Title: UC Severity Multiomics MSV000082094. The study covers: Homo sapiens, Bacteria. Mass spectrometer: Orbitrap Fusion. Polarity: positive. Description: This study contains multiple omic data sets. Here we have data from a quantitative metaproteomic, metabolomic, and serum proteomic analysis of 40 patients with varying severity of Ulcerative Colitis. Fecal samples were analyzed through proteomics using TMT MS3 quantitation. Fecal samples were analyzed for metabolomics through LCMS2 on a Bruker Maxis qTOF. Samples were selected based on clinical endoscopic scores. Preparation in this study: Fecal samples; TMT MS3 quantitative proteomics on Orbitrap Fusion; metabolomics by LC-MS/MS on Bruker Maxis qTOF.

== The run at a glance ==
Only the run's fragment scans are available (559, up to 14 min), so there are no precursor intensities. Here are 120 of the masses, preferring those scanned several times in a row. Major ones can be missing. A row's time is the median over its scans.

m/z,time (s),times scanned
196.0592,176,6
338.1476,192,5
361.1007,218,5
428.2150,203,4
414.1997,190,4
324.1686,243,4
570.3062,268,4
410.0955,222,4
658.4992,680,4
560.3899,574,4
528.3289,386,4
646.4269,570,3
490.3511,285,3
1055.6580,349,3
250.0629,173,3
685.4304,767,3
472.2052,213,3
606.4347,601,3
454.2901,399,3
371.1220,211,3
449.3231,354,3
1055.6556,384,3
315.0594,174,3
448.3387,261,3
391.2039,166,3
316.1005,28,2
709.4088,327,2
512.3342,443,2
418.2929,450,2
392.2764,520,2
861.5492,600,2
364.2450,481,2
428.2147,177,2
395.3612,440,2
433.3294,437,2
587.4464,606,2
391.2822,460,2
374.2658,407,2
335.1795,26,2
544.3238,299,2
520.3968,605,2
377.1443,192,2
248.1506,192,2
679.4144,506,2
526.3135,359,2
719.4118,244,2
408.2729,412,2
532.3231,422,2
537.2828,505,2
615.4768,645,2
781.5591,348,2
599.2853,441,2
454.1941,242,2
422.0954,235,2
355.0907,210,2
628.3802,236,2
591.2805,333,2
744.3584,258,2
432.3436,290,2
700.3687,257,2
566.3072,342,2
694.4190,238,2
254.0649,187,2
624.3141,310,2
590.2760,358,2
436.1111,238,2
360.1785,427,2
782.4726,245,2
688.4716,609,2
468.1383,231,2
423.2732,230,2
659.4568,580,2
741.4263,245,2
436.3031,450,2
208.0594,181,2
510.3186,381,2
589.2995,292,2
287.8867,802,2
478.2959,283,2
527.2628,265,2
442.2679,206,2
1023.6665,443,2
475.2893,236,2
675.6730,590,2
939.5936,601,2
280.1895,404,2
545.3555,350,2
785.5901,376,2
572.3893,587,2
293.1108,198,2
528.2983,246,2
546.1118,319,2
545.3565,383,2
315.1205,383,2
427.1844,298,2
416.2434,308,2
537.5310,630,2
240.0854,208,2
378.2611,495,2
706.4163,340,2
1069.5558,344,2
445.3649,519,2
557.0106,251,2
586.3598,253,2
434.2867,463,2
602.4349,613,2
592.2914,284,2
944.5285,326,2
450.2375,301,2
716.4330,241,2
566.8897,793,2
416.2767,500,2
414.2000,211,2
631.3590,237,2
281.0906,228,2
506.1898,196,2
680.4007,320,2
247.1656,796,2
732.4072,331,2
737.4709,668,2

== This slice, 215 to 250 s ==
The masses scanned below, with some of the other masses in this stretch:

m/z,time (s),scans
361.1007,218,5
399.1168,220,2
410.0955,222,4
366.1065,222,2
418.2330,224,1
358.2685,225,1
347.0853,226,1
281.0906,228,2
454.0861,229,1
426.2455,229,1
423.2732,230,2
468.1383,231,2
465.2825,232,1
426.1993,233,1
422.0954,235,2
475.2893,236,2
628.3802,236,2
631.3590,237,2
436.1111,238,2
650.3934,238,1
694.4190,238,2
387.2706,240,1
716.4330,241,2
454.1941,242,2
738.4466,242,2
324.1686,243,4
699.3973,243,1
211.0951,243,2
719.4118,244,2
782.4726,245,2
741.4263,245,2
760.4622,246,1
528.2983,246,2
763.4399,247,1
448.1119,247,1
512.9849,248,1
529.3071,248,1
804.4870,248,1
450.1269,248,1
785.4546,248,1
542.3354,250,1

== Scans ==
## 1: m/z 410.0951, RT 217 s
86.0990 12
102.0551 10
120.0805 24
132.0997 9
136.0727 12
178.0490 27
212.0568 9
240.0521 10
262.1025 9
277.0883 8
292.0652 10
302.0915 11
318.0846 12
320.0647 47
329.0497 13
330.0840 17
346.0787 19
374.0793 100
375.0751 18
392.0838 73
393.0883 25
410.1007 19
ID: Likely formula C20H15N3O7 ([M+H]+, ion C20H16N3O7+).

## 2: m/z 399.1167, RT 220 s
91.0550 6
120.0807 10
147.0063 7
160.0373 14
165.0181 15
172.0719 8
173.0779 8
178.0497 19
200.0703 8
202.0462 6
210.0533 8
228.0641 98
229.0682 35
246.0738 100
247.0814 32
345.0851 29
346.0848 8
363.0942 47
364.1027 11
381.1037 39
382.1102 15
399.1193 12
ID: Likely formula C20H18N2O7 ([M+H]+, ion C20H19N2O7+). Class: Benzene and substituted derivatives.
Peak formulas, by exact mass:
m/z 399.1193 C20H19N2O7+ (precursor)
m/z 364.1027 C20H16N2O5+•
m/z 345.0851 C20H13N2O4+
m/z 246.0738 C10H14O7+•
m/z 228.0641 C13H10NO3+
m/z 200.0703 C12H10NO2+
m/z 178.0497 C9H8NO3+
m/z 165.0181 C8H5O4+
m/z 120.0807 C8H10N+
m/z 91.0550 C7H7+

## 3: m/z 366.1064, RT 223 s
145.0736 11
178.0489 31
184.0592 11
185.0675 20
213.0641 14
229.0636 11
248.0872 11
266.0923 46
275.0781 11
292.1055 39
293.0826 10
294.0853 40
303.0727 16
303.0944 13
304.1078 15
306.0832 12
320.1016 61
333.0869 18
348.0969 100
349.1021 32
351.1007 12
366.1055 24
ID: Ion formula probably C19H16N3O5+.
Peak formulas, by exact mass:
m/z 366.1055 C19H16N3O5+ (precursor)
m/z 348.0969 C19H14N3O4+
m/z 320.1016 C18H14N3O3+
m/z 304.1078 C18H14N3O2+
m/z 294.0853 C16H12N3O3+
m/z 275.0781 C14H13NO5+•
m/z 266.0923 C15H12N3O2+
m/z 229.0636 C17H9O+
m/z 213.0641 C9H11NO5+•
m/z 184.0592 C8H10NO4+
m/z 178.0489 C9H8NO3+

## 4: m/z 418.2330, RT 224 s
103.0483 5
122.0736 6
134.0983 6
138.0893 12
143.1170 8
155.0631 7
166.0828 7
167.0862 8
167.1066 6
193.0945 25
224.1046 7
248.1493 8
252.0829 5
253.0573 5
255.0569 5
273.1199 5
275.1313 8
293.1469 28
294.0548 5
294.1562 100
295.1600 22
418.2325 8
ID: Ion formula probably C23H28N7O+.

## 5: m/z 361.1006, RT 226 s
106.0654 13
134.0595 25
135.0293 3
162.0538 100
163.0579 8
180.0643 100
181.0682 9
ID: Likely formula C17H16N2O7 ([M+H]+, ion C17H17N2O7+).
Peak formulas, by exact mass:
m/z 180.0643 C9H10NO3+
m/z 162.0538 C9H8NO2+
m/z 134.0595 C8H8NO+
m/z 106.0654 C7H8N+

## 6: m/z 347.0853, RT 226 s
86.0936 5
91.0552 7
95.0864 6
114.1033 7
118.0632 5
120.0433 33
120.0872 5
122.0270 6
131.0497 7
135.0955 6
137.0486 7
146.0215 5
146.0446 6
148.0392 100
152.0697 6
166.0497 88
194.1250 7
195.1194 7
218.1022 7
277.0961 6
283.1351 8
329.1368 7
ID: Ion formula probably C16H15N2O7+.
Peak formulas, by exact mass:
m/z 166.0497 C8H8NO3+
m/z 152.0697 C8H10NO2+
m/z 148.0392 C8H6NO2+
m/z 146.0446 C5H8NO4+
m/z 131.0497 C9H7O+
m/z 120.0433 C7H6NO+

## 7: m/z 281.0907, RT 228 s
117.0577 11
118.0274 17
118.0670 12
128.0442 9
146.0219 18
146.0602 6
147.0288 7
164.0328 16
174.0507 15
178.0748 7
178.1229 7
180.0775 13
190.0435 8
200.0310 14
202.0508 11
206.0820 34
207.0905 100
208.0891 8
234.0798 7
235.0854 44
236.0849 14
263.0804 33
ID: Likely formula C16H12N2O3 ([M+H]+, ion C16H13N2O3+).
Peak formulas, by exact mass:
m/z 263.0804 C16H11N2O2+
m/z 235.0854 C15H11N2O+
m/z 207.0905 C14H11N2+
m/z 202.0508 C11H8NO3+
m/z 146.0602 C9H8NO+
m/z 117.0577 C8H7N+•
Candidates for C16H12N2O3 [M+H]+, with the chance of each:
2-hydroxy-5-(1H-indol-3-ylmethylideneamino)benzoic acid, O=C(O)c1cc(N=Cc2c[nH]c3ccccc23)ccc1O 28%
O=C1C2Nc3ccccc3C2=Nc2ccccc2C1(O)O 5%
something else 67%

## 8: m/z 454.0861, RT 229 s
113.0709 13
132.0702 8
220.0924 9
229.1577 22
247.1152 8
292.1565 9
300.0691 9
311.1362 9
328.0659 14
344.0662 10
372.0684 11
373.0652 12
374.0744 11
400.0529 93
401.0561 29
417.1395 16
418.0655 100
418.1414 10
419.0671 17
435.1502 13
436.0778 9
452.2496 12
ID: Precursor loses 2 H2O to 418.0655. By mass alone: 113.0709 C5H9N2O+. Tentative formulas, best first: C22H20N3O4S2+ 0.17.

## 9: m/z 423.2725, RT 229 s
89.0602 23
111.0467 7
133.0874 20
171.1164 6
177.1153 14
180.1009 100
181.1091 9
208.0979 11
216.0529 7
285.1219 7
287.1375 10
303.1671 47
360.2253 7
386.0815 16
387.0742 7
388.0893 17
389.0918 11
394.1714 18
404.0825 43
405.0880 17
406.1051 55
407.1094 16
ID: By mass alone: 171.1164 C13H15+, 89.0602 C4H9O2+.

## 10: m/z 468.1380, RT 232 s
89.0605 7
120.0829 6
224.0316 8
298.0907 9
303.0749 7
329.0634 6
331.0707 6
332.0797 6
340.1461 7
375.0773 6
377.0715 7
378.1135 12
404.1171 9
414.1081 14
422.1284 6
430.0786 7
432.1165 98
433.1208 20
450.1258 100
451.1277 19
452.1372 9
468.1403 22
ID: Precursor loses 3 H2O to 414.1081. By mass alone: 89.0605 C4H9O2+.

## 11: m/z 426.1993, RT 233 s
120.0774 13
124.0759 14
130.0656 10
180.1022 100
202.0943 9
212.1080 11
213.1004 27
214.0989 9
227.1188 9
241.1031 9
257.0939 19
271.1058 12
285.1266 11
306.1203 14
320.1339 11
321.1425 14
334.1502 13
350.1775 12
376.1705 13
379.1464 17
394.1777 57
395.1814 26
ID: Tentative formulas, best first: C23H28N3O5+ 0.51. The first would be C23H27N3O5 as [M+H]+. If C23H28N3O5+: peaks explained: 394.1777 C22H24N3O4+, 321.1425 C16H21N2O5+, 285.1266 C21H17O+, 271.1058 C15H15N2O3+, 227.1188 C14H15N2O+, 212.1080 C14H14NO+, 180.1022 C10H14NO2+, 130.0656 C9H8N+, 124.0759 C7H10NO+, 120.0774 C3H10N3O2+.

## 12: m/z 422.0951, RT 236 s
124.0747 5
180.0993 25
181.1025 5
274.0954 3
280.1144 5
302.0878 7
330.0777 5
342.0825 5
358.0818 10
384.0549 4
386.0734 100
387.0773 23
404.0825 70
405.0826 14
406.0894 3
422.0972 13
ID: Level 4: C15H14F2N9O2S+.
Peak formulas, by exact mass:
m/z 422.0972 C15H14F2N9O2S+ (precursor)
m/z 404.0825 C15H12F2N9OS+
m/z 386.0734 C15H10F2N9S+
m/z 358.0818 C13H12N9O2S+
m/z 124.0747 C7H10NO+

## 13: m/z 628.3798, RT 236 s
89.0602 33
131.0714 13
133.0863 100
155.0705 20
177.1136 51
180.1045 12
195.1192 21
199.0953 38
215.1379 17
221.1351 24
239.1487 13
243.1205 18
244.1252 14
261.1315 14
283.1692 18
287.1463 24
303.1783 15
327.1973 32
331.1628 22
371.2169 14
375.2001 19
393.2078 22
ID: By mass alone: 155.0705 C8H11O3+, 133.0863 C6H13O3+, 89.0602 C4H9O2+.

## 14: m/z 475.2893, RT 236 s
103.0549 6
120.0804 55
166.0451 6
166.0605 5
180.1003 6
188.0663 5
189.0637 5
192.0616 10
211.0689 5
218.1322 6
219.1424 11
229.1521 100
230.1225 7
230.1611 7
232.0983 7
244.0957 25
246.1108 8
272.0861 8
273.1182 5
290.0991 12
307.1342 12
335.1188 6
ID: Ion formula C25H39N4O5+; adduct and structure open. This scan alone may not settle the call. Much of the strong signal is not assigned to this ion.

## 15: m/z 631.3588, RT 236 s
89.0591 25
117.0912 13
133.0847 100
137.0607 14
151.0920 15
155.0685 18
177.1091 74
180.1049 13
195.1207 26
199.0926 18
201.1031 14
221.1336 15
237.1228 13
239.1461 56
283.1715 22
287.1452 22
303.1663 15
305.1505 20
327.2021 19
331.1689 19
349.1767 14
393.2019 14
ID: By mass alone: 117.0912 C6H13O2+, 89.0591 C4H9O2+.

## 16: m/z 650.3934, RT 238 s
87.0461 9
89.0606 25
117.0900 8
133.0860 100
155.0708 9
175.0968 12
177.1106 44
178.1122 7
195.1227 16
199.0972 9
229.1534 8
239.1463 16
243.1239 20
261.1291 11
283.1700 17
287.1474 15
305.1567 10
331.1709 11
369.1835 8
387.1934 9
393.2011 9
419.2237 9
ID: Ion formula probably C28H60NO15+. This scan alone may not settle the call.
Peak formulas, by exact mass:
m/z 287.1474 C14H23O6+
m/z 283.1700 C19H23O2+
m/z 243.1239 C15H17NO2+•
m/z 199.0972 C10H15O4+
m/z 195.1227 C8H19O5+
m/z 175.0968 C8H15O4+
m/z 155.0708 C8H11O3+
m/z 133.0860 C6H13O3+
m/z 117.0900 C6H13O2+
Candidates, with the chance of each:
COC(=O)CCOCCOCCOCCOCCOCCOCCOCCOCCOCCOCCOCCOCCO as [M+NH4]+ 25%
NOCCOCCOCCOCCOCCOCCOCCOCCOCCOCCOCCOCCOCCOCCO as [M+H]+ 12%
CC(=O)OCCOCCOCCOCCOCCOCCOCCOCCOCCOCCOCCOCCOCCO as [M+NH4]+ 4%
something else 59%

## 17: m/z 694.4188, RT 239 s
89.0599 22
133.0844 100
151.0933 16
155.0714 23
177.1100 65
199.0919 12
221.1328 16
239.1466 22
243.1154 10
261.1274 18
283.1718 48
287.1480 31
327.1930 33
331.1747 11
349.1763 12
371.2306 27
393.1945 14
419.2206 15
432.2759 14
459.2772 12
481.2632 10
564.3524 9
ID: By mass alone: 89.0599 C4H9O2+.

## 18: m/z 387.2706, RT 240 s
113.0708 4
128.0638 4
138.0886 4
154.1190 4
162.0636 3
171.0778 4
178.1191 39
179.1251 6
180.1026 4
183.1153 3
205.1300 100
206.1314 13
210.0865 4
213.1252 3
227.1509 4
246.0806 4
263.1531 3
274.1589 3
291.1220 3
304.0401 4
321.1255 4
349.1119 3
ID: Ion formula C20H36N4NaO2+; adduct and structure open.
Peak formulas, by exact mass:
m/z 205.1300 C10H18N2NaO+
m/z 180.1026 C10H14NO2+
m/z 178.1191 C9H17NNaO+
m/z 138.0886 C6H13NNaO+

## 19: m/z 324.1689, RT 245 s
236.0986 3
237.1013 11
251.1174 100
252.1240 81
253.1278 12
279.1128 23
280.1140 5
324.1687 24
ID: Tentatively COc1ccc(-c2nc3ccc(C)cn3c2CC(=O)N(C)C)cc1 or a related isomer (C19H21N3O2, [M+H]+). Class: Azoles.
Peak formulas, by exact mass:
m/z 324.1687 C19H22N3O2+ (precursor)
m/z 279.1128 C17H15N2O2+
m/z 252.1240 C16H16N2O+•
m/z 251.1174 C16H15N2O+
m/z 237.1013 C15H13N2O+
Candidates for C19H21N3O2 [M+H]+, with the chance of each:
COc1ccc(-c2nc3ccc(C)cn3c2CC(=O)N(C)C)cc1 13%
Cc1ccc(-c2[nH]c3cc(=O)c(C)cn3c2CC(=O)N(C)C)cc1 6%
Cc1ccc(-c2nc3c(O)cc(C)cn3c2CC(=O)N(C)C)cc1 5%
something else 76%

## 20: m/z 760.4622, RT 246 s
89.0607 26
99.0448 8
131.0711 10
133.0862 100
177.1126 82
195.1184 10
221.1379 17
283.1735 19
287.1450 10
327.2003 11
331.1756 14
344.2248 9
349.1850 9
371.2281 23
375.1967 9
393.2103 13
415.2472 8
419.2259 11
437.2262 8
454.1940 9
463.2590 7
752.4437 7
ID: By mass alone: 133.0862 C6H13O3+, 99.0448 C5H7O2+.

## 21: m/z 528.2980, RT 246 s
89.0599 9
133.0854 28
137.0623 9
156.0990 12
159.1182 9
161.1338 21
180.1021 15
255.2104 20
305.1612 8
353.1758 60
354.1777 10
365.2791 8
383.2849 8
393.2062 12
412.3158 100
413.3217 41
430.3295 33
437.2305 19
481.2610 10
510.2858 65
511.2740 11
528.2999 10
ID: Precursor loses NH3 to 511.2740. By mass alone: 89.0599 C4H9O2+.

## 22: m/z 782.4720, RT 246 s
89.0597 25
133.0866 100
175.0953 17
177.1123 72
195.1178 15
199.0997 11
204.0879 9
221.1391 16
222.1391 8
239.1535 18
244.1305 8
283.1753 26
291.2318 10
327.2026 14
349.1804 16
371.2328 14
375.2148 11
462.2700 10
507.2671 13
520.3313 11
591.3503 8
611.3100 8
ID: By mass alone: 133.0866 C6H13O3+, 89.0597 C4H9O2+.

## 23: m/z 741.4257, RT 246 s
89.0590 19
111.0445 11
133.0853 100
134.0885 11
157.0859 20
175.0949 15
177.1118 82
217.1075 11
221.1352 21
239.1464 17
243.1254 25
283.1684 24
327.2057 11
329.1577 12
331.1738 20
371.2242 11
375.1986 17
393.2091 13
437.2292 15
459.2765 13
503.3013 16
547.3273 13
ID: By mass alone: 157.0859 C8H13O3+, 111.0445 C6H7O2+, 89.0590 C4H9O2+.

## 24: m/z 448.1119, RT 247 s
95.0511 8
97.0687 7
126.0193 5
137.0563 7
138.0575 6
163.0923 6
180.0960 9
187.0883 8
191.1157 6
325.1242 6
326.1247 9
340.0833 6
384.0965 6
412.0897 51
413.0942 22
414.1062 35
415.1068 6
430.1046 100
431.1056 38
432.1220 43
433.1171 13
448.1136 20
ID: Precursor loses H2O to 430.1046. By mass alone: 126.0193 C5H4NO3+.

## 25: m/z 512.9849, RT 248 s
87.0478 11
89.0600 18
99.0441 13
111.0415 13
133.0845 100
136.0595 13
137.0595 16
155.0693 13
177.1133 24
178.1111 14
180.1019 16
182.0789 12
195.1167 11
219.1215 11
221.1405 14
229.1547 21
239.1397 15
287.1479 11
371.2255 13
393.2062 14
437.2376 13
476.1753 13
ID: By mass alone: 99.0441 C5H7O2+, 89.0600 C4H9O2+.

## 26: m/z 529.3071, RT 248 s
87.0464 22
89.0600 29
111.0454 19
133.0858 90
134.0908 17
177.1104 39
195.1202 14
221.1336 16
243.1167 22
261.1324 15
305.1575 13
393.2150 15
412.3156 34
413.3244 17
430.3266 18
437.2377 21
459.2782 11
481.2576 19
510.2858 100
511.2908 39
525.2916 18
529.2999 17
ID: By mass alone: 89.0600 C4H9O2+.

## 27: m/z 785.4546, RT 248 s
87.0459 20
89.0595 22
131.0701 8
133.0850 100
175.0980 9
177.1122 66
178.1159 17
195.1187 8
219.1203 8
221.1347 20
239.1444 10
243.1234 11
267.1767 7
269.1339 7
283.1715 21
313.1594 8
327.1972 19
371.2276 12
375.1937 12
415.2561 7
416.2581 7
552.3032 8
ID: By mass alone: 89.0595 C4H9O2+.

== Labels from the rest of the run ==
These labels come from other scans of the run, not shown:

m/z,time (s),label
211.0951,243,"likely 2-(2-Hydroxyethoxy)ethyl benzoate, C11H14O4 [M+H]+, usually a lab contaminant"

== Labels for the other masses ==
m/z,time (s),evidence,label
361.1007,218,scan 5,probably C17H16N2O7 [M+H]+
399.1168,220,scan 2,probably C20H18N2O7 [M+H]+
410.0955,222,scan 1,probably C20H15N3O7 [M+H]+
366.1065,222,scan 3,tentatively C19H16N3O5+
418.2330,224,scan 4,tentatively C23H28N7O+
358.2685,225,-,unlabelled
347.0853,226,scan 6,tentatively C16H15N2O7+
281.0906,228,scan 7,probably C16H12N2O3 [M+H]+
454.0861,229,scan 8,unlabelled
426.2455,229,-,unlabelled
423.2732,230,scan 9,unlabelled
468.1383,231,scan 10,unlabelled
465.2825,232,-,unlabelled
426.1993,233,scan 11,unlabelled
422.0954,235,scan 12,C15H14F2N9O2S+
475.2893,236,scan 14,probably C25H39N4O5+ (the spectrum may be mixed)
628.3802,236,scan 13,unlabelled
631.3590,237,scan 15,unlabelled
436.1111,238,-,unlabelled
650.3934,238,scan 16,tentatively C28H60NO15+
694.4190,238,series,"probably an ethoxylated polymer, one of a series with steps of C2H4O"
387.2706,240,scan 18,C20H36N4NaO2+
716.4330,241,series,"probably an ethoxylated polymer, one of a series with steps of C2H4O"
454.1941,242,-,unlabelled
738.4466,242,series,"probably an ethoxylated polymer, one of a series with steps of C2H4O"
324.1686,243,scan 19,"tentatively COc1ccc(-c2nc3ccc(C)cn3c2CC(=O)N(C)C)cc1 or an isomer, C19H21N3O2 [M+H]+"
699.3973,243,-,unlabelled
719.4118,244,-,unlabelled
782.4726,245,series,"probably an ethoxylated polymer, one of a series with steps of C2H4O"
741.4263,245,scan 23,unlabelled
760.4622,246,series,"probably an ethoxylated polymer, one of a series with steps of C2H4O"
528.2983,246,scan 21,unlabelled
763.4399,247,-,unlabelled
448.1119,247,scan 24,unlabelled
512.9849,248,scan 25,unlabelled
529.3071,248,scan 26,unlabelled
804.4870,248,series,"probably an ethoxylated polymer, one of a series with steps of C2H4O"
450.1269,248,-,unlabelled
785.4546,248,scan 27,unlabelled
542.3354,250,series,"probably an ethoxylated polymer, one of a series with steps of C2H4O"